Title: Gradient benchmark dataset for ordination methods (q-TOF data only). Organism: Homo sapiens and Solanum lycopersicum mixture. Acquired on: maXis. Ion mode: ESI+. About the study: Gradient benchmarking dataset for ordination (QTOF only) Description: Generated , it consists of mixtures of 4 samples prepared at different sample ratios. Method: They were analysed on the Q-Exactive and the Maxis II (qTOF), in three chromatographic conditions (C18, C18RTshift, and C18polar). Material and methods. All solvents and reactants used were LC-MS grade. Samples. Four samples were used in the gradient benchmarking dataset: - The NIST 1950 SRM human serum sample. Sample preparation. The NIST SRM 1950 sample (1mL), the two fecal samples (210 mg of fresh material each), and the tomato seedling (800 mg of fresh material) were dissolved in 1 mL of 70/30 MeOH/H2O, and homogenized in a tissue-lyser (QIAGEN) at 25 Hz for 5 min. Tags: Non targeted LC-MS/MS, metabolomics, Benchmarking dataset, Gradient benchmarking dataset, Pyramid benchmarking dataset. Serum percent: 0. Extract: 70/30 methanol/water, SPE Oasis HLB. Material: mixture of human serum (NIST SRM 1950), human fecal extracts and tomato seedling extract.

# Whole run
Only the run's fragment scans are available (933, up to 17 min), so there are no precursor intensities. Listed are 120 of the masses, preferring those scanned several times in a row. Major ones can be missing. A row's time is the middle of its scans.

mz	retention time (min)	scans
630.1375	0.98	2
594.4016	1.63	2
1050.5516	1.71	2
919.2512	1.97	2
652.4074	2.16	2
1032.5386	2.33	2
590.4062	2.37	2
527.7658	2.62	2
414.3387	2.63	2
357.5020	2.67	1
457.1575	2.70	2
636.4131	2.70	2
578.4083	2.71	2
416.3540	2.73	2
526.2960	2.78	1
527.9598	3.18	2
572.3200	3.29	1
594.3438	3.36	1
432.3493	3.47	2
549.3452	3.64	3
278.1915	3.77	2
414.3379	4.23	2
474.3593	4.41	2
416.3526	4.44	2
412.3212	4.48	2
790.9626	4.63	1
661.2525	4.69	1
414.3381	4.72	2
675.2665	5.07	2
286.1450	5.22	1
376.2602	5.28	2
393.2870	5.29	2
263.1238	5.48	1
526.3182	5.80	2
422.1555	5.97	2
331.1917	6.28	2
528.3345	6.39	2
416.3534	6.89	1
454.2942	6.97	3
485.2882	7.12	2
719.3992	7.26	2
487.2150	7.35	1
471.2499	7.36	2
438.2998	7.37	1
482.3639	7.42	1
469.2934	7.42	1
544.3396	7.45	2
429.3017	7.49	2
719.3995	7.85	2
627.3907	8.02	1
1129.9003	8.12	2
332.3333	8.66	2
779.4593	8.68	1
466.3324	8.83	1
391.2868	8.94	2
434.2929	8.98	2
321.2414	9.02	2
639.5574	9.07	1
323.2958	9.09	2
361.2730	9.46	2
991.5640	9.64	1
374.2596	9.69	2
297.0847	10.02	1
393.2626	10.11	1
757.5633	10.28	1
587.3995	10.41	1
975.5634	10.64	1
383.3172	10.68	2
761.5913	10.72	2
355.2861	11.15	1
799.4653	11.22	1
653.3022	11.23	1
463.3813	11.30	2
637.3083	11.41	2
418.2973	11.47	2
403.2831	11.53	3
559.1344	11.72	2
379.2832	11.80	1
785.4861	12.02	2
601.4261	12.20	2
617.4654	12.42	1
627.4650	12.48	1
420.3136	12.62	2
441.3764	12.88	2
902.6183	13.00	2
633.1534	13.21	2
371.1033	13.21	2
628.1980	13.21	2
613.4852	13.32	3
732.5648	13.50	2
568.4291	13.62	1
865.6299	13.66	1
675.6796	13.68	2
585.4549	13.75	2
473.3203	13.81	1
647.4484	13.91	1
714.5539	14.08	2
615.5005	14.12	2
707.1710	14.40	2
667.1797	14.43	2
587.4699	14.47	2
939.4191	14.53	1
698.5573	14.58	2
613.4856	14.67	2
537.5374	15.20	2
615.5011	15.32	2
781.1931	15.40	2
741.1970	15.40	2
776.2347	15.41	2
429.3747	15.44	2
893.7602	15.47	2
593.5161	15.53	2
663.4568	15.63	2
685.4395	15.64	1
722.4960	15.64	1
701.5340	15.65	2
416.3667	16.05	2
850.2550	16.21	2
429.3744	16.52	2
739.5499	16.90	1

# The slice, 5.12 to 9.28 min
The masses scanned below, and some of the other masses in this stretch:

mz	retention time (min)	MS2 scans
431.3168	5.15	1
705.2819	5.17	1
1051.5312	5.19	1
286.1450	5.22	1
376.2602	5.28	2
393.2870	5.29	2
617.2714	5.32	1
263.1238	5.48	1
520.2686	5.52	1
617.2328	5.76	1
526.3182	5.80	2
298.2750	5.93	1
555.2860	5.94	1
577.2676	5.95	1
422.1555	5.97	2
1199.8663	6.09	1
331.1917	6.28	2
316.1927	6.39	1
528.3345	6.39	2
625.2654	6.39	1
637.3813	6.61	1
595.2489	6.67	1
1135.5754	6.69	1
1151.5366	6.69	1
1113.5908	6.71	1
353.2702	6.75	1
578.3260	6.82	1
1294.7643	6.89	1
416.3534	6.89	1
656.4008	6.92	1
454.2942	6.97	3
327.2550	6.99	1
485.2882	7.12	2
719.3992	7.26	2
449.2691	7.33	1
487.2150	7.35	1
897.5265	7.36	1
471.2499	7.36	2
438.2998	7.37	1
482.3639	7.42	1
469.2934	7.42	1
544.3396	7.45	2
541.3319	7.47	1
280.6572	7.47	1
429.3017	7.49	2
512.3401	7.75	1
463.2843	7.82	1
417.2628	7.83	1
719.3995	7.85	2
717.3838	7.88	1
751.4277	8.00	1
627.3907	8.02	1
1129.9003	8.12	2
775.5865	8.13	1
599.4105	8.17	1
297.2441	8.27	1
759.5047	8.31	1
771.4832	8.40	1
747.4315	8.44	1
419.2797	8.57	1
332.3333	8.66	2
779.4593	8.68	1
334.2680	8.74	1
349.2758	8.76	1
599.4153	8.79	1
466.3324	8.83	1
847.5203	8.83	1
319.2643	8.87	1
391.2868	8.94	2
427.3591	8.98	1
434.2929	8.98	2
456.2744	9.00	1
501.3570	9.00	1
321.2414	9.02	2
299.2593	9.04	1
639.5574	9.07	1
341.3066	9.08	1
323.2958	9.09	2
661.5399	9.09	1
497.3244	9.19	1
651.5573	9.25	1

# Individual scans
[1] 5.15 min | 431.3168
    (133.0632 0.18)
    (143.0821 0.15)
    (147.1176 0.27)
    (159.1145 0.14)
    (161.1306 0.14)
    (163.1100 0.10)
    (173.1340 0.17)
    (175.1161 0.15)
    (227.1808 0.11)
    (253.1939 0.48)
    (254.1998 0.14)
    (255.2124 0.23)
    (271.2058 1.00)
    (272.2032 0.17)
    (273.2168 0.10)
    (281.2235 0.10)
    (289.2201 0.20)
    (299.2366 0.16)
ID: Composition C27H43O4+; not identified further. This scan alone may not settle the call.

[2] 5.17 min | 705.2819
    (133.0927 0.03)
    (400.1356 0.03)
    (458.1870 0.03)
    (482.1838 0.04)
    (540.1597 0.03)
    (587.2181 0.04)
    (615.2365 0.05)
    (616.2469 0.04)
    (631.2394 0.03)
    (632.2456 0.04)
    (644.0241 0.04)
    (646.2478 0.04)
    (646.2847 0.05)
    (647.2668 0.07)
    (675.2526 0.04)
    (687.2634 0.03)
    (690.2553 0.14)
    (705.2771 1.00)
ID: Precursor loses H2O to 687.2634. No confident formula. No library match.

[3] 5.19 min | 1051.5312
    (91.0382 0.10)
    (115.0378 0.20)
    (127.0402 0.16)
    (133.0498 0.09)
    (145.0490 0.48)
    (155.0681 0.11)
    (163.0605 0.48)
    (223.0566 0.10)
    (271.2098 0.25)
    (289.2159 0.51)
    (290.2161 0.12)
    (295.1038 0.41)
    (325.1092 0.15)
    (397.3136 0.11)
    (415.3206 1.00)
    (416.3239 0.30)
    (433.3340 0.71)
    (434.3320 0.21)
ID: Low-mass fragments fit 115.0378 C5H7O3+, 91.0382 C3H7O3+. No confident formula. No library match.

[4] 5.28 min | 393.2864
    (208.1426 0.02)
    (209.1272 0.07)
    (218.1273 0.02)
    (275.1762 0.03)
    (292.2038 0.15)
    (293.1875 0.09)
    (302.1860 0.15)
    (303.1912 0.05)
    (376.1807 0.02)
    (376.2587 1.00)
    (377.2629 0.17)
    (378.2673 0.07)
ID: [M+NH4]+ of C21H33N3O3; a weak lead is CC(C)(C)C(=O)Nc1cc(NC(=O)C(C)(C)C)cc(NC(=O)C(C)(C)C)c1 or something close to it. Estimated probability 0.52. Class: Benzene and substituted derivatives.
Annotated peaks: 376.2587: C21H34N3O3+ (loss of NH3); 302.1860: C19H26O3+•; 292.2038: C18H28O3+•; 209.1272: C11H17N2O2+ (loss of C10H20N2O)
Structure candidates for C21H33N3O3 [M+NH4]+, most likely first: CC(C)(C)C(=O)Nc1cc(NC(=O)C(C)(C)C)cc(NC(=O)C(C)(C)C)c1 0.39; N-[3,5-bis(2-methylbutanoylamino)phenyl]-2-methylbutanamide, CCC(C)C(=O)Nc1cc(NC(=O)C(C)CC)cc(NC(=O)C(C)CC)c1 0.05; none of these 0.56

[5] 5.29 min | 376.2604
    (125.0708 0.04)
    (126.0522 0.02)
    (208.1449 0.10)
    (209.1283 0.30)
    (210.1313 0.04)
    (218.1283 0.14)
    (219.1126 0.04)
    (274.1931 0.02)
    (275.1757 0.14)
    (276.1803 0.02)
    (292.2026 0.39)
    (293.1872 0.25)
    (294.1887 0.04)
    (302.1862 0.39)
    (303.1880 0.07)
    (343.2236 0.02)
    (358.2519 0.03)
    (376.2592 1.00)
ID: Comes out with scan 4, and together they fit one molecule, C21H33N3O3, as [M+NH4]+ there and [M+H]+ here. [M+H]+ of C21H33N3O3; a weak lead is CC(C)(C)C(=O)Nc1cc(NC(=O)C(C)(C)C)cc(NC(=O)C(C)(C)C)c1 or something close to it. Estimated probability 0.52. Class: Benzene and substituted derivatives.
Annotated peaks: 376.2592: C21H34N3O3+ (precursor); 302.1862: C17H24N3O2+ (loss of C4H10O); 275.1757: C16H23N2O2+ (loss of C5H11NO); 219.1126: C12H15N2O2+ (loss of C9H19NO); 218.1283: C12H16N3O+ (loss of C9H18O2); 209.1283: C11H17N2O2+ (loss of C10H17NO); 125.0708: C6H9N2O+
Structure candidates for C21H33N3O3 [M+H]+, most likely first: CC(C)(C)C(=O)Nc1cc(NC(=O)C(C)(C)C)cc(NC(=O)C(C)(C)C)c1 0.41; none of these 0.59

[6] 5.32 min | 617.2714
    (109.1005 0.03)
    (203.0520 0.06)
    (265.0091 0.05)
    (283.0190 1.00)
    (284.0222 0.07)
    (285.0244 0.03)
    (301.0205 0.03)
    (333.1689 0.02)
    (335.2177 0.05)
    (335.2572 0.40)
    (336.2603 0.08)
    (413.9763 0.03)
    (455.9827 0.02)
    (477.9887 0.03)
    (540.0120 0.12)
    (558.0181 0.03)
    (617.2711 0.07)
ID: C27H47NaO12P+; most likely C27H47O12P as [M+Na]+. No structure assigned. Estimated probability 0.91. Class: Glycerophospholipids. This scan alone may not settle the call.
Annotated peaks: 617.2711: C27H47NaO12P+ (precursor); 335.2572: C21H35O3+; 335.2177: C18H32NaO4+; 203.0520: C6H12NaO6+

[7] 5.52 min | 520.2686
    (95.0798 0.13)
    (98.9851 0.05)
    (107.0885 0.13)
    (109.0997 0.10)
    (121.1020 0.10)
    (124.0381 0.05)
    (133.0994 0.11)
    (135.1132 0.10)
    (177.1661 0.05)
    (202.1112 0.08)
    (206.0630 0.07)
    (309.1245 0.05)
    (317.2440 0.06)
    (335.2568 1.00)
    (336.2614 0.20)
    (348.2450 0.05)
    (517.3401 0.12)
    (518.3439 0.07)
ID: Likely the lipid LPS 18:3 (C24H42NO9P, [M+H]+). Estimated probability 0.72.
Annotated peaks: 335.2568: C21H35O3+ (loss of C3H8NO6P); 124.0381: C6H6NO2+

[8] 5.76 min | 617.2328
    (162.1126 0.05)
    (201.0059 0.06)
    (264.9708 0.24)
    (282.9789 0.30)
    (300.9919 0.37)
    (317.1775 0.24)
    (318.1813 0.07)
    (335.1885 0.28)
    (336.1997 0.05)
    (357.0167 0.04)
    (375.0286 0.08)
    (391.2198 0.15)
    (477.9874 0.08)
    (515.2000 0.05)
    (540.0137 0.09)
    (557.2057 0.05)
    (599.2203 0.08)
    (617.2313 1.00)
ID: Precursor loses H2O to 599.2203, C2H4O2 to 557.2057. Low-mass fragments fit 162.1126 C7H16NO3+. No confident formula. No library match.

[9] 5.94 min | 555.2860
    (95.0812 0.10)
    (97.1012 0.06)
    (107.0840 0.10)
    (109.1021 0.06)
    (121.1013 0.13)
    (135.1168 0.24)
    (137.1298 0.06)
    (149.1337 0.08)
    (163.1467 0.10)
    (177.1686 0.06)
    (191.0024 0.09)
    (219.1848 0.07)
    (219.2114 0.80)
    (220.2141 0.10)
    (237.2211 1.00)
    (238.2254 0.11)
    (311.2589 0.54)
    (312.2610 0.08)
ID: A weak lead: SQMG 16:1, C25H46O11S, [M+H]+. Estimated probability 0.67.
Annotated peaks: 311.2589: C19H35O3+; 237.2211: C16H29O+; 219.2114: C16H27+; 163.1467: C12H19+; 135.1168: C10H15+; 121.1013: C9H13+; 97.1012: C7H13+

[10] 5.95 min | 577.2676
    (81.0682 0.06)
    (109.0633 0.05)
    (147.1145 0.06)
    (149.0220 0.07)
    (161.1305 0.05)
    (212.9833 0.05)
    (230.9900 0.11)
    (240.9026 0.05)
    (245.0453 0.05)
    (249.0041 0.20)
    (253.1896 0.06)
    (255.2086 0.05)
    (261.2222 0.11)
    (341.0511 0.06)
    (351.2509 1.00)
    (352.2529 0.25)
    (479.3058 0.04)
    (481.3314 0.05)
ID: Elutes with scan 9, and the two masses fit one molecule, C25H46O11S, as [M+H]+ there and [M+Na]+ here. A weak lead: SQMG 16:1, C25H46O11S, [M+Na]+. Estimated probability 0.54.
Annotated peaks: 261.2222: C15H33OS+; 245.0453: C8H14NaO5S+; 149.0220: C8H5O3+

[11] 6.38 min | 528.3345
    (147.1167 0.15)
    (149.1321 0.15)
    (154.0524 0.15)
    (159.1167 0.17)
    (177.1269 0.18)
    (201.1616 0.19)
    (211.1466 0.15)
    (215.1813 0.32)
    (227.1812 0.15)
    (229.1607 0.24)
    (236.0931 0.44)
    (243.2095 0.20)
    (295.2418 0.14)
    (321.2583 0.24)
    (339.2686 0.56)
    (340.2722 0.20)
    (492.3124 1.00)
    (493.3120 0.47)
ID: Best ion formula, uncertain: C31H46NO6+. Another ion of the same compound would help confirm this.

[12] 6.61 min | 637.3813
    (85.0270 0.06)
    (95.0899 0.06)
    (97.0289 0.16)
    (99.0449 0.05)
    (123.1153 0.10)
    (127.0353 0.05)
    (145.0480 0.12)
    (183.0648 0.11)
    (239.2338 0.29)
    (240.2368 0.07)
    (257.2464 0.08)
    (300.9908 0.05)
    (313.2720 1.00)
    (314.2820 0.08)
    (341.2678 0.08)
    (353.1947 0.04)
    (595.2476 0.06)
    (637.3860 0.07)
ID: Composition C31H57O13+; not identified further. This scan alone may not settle the call. Estimated probability 0.94.
Annotated peaks: 341.2678: C20H37O4+; 313.2720: C19H37O3+; 257.2464: C16H33O2+; 183.0648: C9H11O4+; 145.0480: C6H9O4+; 97.0289: C5H5O2+
Structure candidates for C31H56O13 [M+H]+, most likely first: COC(=O)CCCCCCCC=CCCCCCCC(C)OC1OC(CO)C(O)C(O)C1OC1OC(CO)C(O)C(O)C1O 0.16; COC(=O)CCCCCCCC=CCCCCCCCCOC1OC(CO)C(O)C(O)C1OC1OC(CO)C(O)C(O)C1O 0.09; none of these 0.75

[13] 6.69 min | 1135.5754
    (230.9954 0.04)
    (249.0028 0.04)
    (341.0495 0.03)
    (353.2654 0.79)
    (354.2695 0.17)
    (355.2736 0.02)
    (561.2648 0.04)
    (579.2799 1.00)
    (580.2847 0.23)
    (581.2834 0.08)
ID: Best ion formula, uncertain: C50H96NaO22S2+. Much of the strong signal is not assigned to this ion.

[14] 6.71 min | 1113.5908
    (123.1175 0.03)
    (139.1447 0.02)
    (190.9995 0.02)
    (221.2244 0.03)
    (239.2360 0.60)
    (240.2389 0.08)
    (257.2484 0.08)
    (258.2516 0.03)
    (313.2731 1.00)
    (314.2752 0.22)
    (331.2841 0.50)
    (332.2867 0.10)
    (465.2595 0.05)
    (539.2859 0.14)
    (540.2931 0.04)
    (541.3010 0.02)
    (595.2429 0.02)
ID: A weak lead: SQMG 16:0, C25H48O11S, [2M+H]+. Another ion of the same compound would help confirm this. Estimated probability 0.60.
Annotated peaks: 331.2841: C19H39O4+; 313.2731: C19H37O3+; 239.2360: C16H31O+

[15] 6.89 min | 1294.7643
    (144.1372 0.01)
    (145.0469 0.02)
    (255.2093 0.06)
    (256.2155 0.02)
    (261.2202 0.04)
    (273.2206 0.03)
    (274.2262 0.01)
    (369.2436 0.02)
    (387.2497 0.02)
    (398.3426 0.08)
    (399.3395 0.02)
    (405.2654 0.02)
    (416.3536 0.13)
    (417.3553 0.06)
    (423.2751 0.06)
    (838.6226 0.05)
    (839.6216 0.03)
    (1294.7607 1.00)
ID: No confident formula. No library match.

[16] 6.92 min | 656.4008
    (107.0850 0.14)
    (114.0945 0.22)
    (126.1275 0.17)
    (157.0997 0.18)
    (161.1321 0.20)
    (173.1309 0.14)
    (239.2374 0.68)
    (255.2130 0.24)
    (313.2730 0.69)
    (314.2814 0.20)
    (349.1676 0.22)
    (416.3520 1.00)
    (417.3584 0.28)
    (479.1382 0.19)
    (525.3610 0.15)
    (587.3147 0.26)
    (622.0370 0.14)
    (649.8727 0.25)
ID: Low-mass fragments fit 161.1321 C12H17+, 126.1275 C8H16N+, 107.0850 C8H11+. Candidate ion formulas, none certain: C34H58NO11+ 0.08. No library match.

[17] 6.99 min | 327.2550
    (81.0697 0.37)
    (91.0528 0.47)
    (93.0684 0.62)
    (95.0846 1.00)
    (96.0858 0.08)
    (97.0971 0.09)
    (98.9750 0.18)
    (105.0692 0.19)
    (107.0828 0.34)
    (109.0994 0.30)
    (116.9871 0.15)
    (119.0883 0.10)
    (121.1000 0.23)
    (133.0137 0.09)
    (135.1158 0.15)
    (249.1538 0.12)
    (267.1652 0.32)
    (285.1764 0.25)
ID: Best ion formula, uncertain: C19H35O4+. Another ion of the same compound would help confirm this.

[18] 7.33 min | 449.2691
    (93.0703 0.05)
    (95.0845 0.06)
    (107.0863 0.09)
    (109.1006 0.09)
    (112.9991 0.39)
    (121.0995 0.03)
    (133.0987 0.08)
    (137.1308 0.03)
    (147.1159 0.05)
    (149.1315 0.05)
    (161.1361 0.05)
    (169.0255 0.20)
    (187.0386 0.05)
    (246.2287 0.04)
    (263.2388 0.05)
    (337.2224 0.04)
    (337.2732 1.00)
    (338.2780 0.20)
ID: [M+H]+ of C22H41O7P; a weak lead is CCCCCC=CCC=CCCCCCCCC(=O)OCC(O)COP(=O)(O)OC or something close to it. Estimated probability 0.52. Class: Glycerophospholipids.
Annotated peaks: 337.2732: C21H37O3+ (loss of CH5O4P); 187.0386: C11H7O3+; 169.0255: C4H10O5P+; 149.1315: C11H17+; 147.1159: C11H15+; 112.9991: CH6O4P+; 109.1006: C8H13+; 95.0845: C7H11+; 93.0703: C7H9+
Structure candidates for C22H41O7P [M+H]+, most likely first: CCCCCC=CCC=CCCCCCCCC(=O)OCC(O)COP(=O)(O)OC 0.26; CCCCCC=CCC=CCCCCCCCC(=O)OC(CO)COP(=O)(O)OC (in silico) 0.05; none of these 0.69

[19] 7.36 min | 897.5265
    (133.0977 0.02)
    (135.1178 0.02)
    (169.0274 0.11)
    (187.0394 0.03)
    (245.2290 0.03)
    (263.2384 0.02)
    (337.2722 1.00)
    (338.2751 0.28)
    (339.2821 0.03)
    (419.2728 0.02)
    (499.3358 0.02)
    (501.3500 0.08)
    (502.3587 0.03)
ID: Elutes with scan 18, and the two masses fit one molecule, C22H41O7P, as [M+H]+ there and [2M+H]+ here. So this ion is probably C44H83O14P2+.
Annotated peaks: 337.2722: C21H37O3+

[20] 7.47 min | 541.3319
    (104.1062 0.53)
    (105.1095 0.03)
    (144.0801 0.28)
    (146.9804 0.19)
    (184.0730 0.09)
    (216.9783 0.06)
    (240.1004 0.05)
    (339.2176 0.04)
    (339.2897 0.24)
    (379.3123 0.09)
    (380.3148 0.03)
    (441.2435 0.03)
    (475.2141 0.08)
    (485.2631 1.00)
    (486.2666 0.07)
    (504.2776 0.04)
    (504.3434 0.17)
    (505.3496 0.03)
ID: Low-mass fragments fit 144.0801 C10H10N+, 104.1062 C5H14NO+. No confident formula. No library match.

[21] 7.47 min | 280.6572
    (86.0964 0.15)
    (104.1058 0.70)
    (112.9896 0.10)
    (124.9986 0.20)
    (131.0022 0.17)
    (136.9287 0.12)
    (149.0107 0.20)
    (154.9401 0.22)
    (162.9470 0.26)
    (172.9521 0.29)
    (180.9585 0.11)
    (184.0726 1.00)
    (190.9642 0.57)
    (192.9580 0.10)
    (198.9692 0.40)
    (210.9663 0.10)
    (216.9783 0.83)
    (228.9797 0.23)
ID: No confident formula. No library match.

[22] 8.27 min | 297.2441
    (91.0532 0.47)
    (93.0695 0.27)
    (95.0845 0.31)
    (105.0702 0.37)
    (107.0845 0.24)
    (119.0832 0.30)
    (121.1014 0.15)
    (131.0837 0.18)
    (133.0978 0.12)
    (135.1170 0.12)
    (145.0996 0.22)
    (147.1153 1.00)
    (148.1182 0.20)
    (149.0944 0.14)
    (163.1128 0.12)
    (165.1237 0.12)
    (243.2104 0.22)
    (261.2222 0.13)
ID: C18H33O3+; most likely C18H32O3 as [M+H]+. No structure assigned. Estimated probability 0.78.
Annotated peaks: 243.2104: C18H27+ (loss of 3 H2O); 147.1153: C11H15+; 135.1170: C10H15+ (loss of C8H18O3); 121.1014: C9H13+ (loss of C9H20O3); 107.0845: C8H11+ (loss of C10H22O3); 105.0702: C8H9+; 95.0845: C7H11+; 93.0695: C7H9+; 91.0532: C7H7+

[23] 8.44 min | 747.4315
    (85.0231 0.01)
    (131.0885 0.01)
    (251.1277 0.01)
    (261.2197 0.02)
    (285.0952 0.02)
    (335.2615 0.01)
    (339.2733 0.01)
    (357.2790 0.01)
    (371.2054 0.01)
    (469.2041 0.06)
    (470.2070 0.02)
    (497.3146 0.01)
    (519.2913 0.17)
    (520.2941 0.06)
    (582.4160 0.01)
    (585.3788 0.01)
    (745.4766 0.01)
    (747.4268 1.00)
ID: Best ion formula, uncertain: C39H64NaO12+. Estimated probability 0.57.
Annotated peaks: 747.4268: C39H64NaO12+ (precursor); 371.2054: C19H31O7+; 357.2790: C24H37O2+; 261.2197: C18H29O+; 251.1277: C14H19O4+

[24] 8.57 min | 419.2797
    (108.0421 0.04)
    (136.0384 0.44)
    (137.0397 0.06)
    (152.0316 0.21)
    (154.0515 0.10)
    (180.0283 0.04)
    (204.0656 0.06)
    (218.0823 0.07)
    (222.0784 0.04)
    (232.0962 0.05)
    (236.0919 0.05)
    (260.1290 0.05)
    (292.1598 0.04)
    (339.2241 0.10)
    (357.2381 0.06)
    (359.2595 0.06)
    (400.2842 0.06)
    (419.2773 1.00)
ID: Best ion formula, uncertain: C25H39O5+. This scan alone may not settle the call.

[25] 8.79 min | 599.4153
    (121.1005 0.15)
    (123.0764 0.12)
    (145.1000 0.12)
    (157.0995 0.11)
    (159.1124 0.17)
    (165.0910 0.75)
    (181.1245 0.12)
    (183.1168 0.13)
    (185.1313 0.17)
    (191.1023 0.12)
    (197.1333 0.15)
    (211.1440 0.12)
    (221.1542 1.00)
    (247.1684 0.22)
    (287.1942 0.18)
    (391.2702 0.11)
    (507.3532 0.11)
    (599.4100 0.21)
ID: Low-mass fragments fit 145.1000 C11H13+, 121.1005 C9H13+. No confident formula. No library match.

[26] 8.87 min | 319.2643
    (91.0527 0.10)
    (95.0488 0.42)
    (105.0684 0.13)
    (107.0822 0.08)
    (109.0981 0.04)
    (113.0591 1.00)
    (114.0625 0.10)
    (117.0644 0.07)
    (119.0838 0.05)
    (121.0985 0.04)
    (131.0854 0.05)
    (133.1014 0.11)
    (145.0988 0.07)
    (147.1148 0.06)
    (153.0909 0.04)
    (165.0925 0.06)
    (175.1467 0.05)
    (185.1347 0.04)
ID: C21H35O2+; most likely C21H34O2 as [M+H]+. No structure assigned. This scan alone may not settle the call. Estimated probability 0.76.
Annotated peaks: 175.1467: C13H19+ (loss of C8H16O2); 133.1014: C10H13+ (loss of C11H22O2); 131.0854: C10H11+ (loss of C11H24O2); 113.0591: C6H9O2+; 95.0488: C6H7O+

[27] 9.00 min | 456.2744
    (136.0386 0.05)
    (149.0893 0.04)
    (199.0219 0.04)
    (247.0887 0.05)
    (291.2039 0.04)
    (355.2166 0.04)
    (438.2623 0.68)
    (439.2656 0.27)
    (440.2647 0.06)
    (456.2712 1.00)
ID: Best ion formula, uncertain: C25H39NNaO5+. Estimated probability 0.74.
Annotated peaks: 456.2712: C25H39NNaO5+ (precursor); 438.2623: C25H37NNaO4+ (loss of H2O); 136.0386: C7H6NO2+

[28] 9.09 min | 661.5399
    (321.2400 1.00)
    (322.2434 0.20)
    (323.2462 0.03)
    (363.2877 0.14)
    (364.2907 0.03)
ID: Candidate ion formulas, none certain: C36H73N2O8+ 0.14. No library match.

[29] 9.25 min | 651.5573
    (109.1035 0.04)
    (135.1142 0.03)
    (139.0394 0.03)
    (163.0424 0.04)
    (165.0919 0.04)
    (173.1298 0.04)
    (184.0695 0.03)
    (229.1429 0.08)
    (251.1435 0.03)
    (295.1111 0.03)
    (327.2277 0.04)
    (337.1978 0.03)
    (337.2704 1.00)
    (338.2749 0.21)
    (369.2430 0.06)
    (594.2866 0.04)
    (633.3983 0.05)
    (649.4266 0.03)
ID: Best ion formula, uncertain: C40H75O6+. Estimated probability 0.53.
Annotated peaks: 337.2704: C21H37O3+; 229.1429: C12H21O4+

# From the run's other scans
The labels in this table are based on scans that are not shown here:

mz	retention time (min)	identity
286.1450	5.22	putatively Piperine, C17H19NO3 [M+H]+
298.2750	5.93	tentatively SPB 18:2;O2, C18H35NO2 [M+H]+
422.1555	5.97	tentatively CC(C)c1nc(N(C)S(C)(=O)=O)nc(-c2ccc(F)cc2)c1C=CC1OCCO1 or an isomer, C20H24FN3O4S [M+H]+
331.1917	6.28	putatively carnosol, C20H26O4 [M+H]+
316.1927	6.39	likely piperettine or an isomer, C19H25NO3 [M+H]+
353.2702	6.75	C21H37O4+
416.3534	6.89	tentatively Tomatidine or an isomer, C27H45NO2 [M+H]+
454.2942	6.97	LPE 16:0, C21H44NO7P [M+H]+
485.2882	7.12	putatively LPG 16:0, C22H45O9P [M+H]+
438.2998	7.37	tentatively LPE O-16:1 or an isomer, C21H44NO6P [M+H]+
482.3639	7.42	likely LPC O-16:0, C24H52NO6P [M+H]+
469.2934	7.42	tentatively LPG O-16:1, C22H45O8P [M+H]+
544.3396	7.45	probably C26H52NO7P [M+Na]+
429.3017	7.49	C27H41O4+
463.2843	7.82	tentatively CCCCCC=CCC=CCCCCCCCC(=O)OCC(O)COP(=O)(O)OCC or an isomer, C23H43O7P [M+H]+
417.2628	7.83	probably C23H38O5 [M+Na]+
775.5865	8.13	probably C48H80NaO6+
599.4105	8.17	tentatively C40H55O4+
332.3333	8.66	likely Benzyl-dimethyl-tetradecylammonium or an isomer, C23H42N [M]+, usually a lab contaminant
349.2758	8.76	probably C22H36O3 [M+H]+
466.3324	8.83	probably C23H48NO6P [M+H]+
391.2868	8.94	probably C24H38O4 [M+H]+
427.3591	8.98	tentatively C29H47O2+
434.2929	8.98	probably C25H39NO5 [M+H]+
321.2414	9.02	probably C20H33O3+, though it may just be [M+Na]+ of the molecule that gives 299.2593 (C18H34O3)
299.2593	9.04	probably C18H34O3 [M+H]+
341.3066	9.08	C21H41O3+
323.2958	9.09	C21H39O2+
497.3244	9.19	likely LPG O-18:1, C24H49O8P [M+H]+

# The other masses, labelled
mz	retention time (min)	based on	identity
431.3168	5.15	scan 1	probably C27H43O4+
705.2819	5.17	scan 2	unknown
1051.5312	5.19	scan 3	unknown
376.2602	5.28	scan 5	tentatively CC(C)(C)C(=O)Nc1cc(NC(=O)C(C)(C)C)cc(NC(=O)C(C)(C)C)c1 or an isomer, C21H33N3O3 [M+H]+, usually a lab contaminant
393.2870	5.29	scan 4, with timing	probably [M+NH4]+ of the molecule that gives 376.2602 (C21H33N3O3), usually a lab contaminant
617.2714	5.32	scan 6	probably C27H47O12P [M+Na]+
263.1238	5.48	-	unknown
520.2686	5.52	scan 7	likely LPS 18:3, C24H42NO9P [M+H]+
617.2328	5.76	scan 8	unknown
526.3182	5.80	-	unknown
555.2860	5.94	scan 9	tentatively SQMG 16:1, C25H46O11S [M+H]+
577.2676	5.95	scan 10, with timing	probably [M+Na]+ of the molecule that gives 555.2860 (tentatively SQMG 16:1)
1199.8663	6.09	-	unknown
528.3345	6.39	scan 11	tentatively C31H46NO6+
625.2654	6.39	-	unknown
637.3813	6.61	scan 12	probably C31H57O13+
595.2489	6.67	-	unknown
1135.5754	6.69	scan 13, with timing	probably [2M+Na]+ of the molecule that gives 1113.5908 (tentatively SQMG 16:0)
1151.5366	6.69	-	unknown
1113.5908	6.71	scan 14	tentatively SQMG 16:0, C25H48O11S [2M+H]+
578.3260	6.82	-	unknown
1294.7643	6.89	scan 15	unknown
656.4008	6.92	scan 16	unknown
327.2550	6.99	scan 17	tentatively C19H35O4+
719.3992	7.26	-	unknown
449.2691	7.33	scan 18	tentatively CCCCCC=CCC=CCCCCCCCC(=O)OCC(O)COP(=O)(O)OC or an isomer, C22H41O7P [M+H]+
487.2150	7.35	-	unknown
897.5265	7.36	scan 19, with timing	probably [2M+H]+ of the molecule that gives 449.2691 (tentatively CCCCCC=CCC=CCCCCCCCC(=O)OCC(O)COP(=O)(O)OC or an isomer)
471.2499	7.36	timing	probably [M+Na]+ of the molecule that gives 449.2691 (tentatively CCCCCC=CCC=CCCCCCCCC(=O)OCC(O)COP(=O)(O)OC or an isomer)
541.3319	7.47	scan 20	unknown
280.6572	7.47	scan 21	unknown
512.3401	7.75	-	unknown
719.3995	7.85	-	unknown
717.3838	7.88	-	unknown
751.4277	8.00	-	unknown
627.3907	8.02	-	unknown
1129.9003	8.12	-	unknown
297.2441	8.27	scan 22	probably C18H32O3 [M+H]+
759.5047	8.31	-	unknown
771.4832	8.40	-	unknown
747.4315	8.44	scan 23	tentatively C39H64NaO12+
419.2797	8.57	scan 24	tentatively C25H39O5+
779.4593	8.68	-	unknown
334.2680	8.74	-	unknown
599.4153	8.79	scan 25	unknown
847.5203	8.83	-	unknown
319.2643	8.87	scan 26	probably C21H34O2 [M+H]+
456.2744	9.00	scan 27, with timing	probably [M+Na]+ of the molecule that gives 434.2929 (C25H39NO5)
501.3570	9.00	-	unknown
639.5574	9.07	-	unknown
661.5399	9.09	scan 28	unknown
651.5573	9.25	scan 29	tentatively C40H75O6+

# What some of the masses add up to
- At 5.28 min, 2 masses probably come from one molecule, tentatively CC(C)(C)C(=O)Nc1cc(NC(=O)C(C)(C)C)cc(NC(=O)C(C)(C)C)c1 or an isomer (C21H33N3O3), usually a lab contaminant: 376.2602 [M+H]+ and 393.2870 [M+NH4]+.
- At 5.94 min, 2 masses probably come from one molecule, tentatively SQMG 16:1 (C25H46O11S): 555.2860 [M+H]+ and 577.2676 [M+Na]+.
- At 6.71 min, 2 masses probably come from one molecule, tentatively SQMG 16:0 (C25H48O11S): 1113.5908 [2M+H]+ and 1135.5754 [2M+Na]+.
- At 7.33 min, 3 masses probably come from one molecule, tentatively CCCCCC=CCC=CCCCCCCCC(=O)OCC(O)COP(=O)(O)OC or an isomer (C22H41O7P): 449.2691 [M+H]+, 471.2499 [M+Na]+ and 897.5265 [2M+H]+.
- At 8.98 min, 2 masses probably come from one molecule, C25H39NO5: 434.2929 [M+H]+ and 456.2744 [M+Na]+.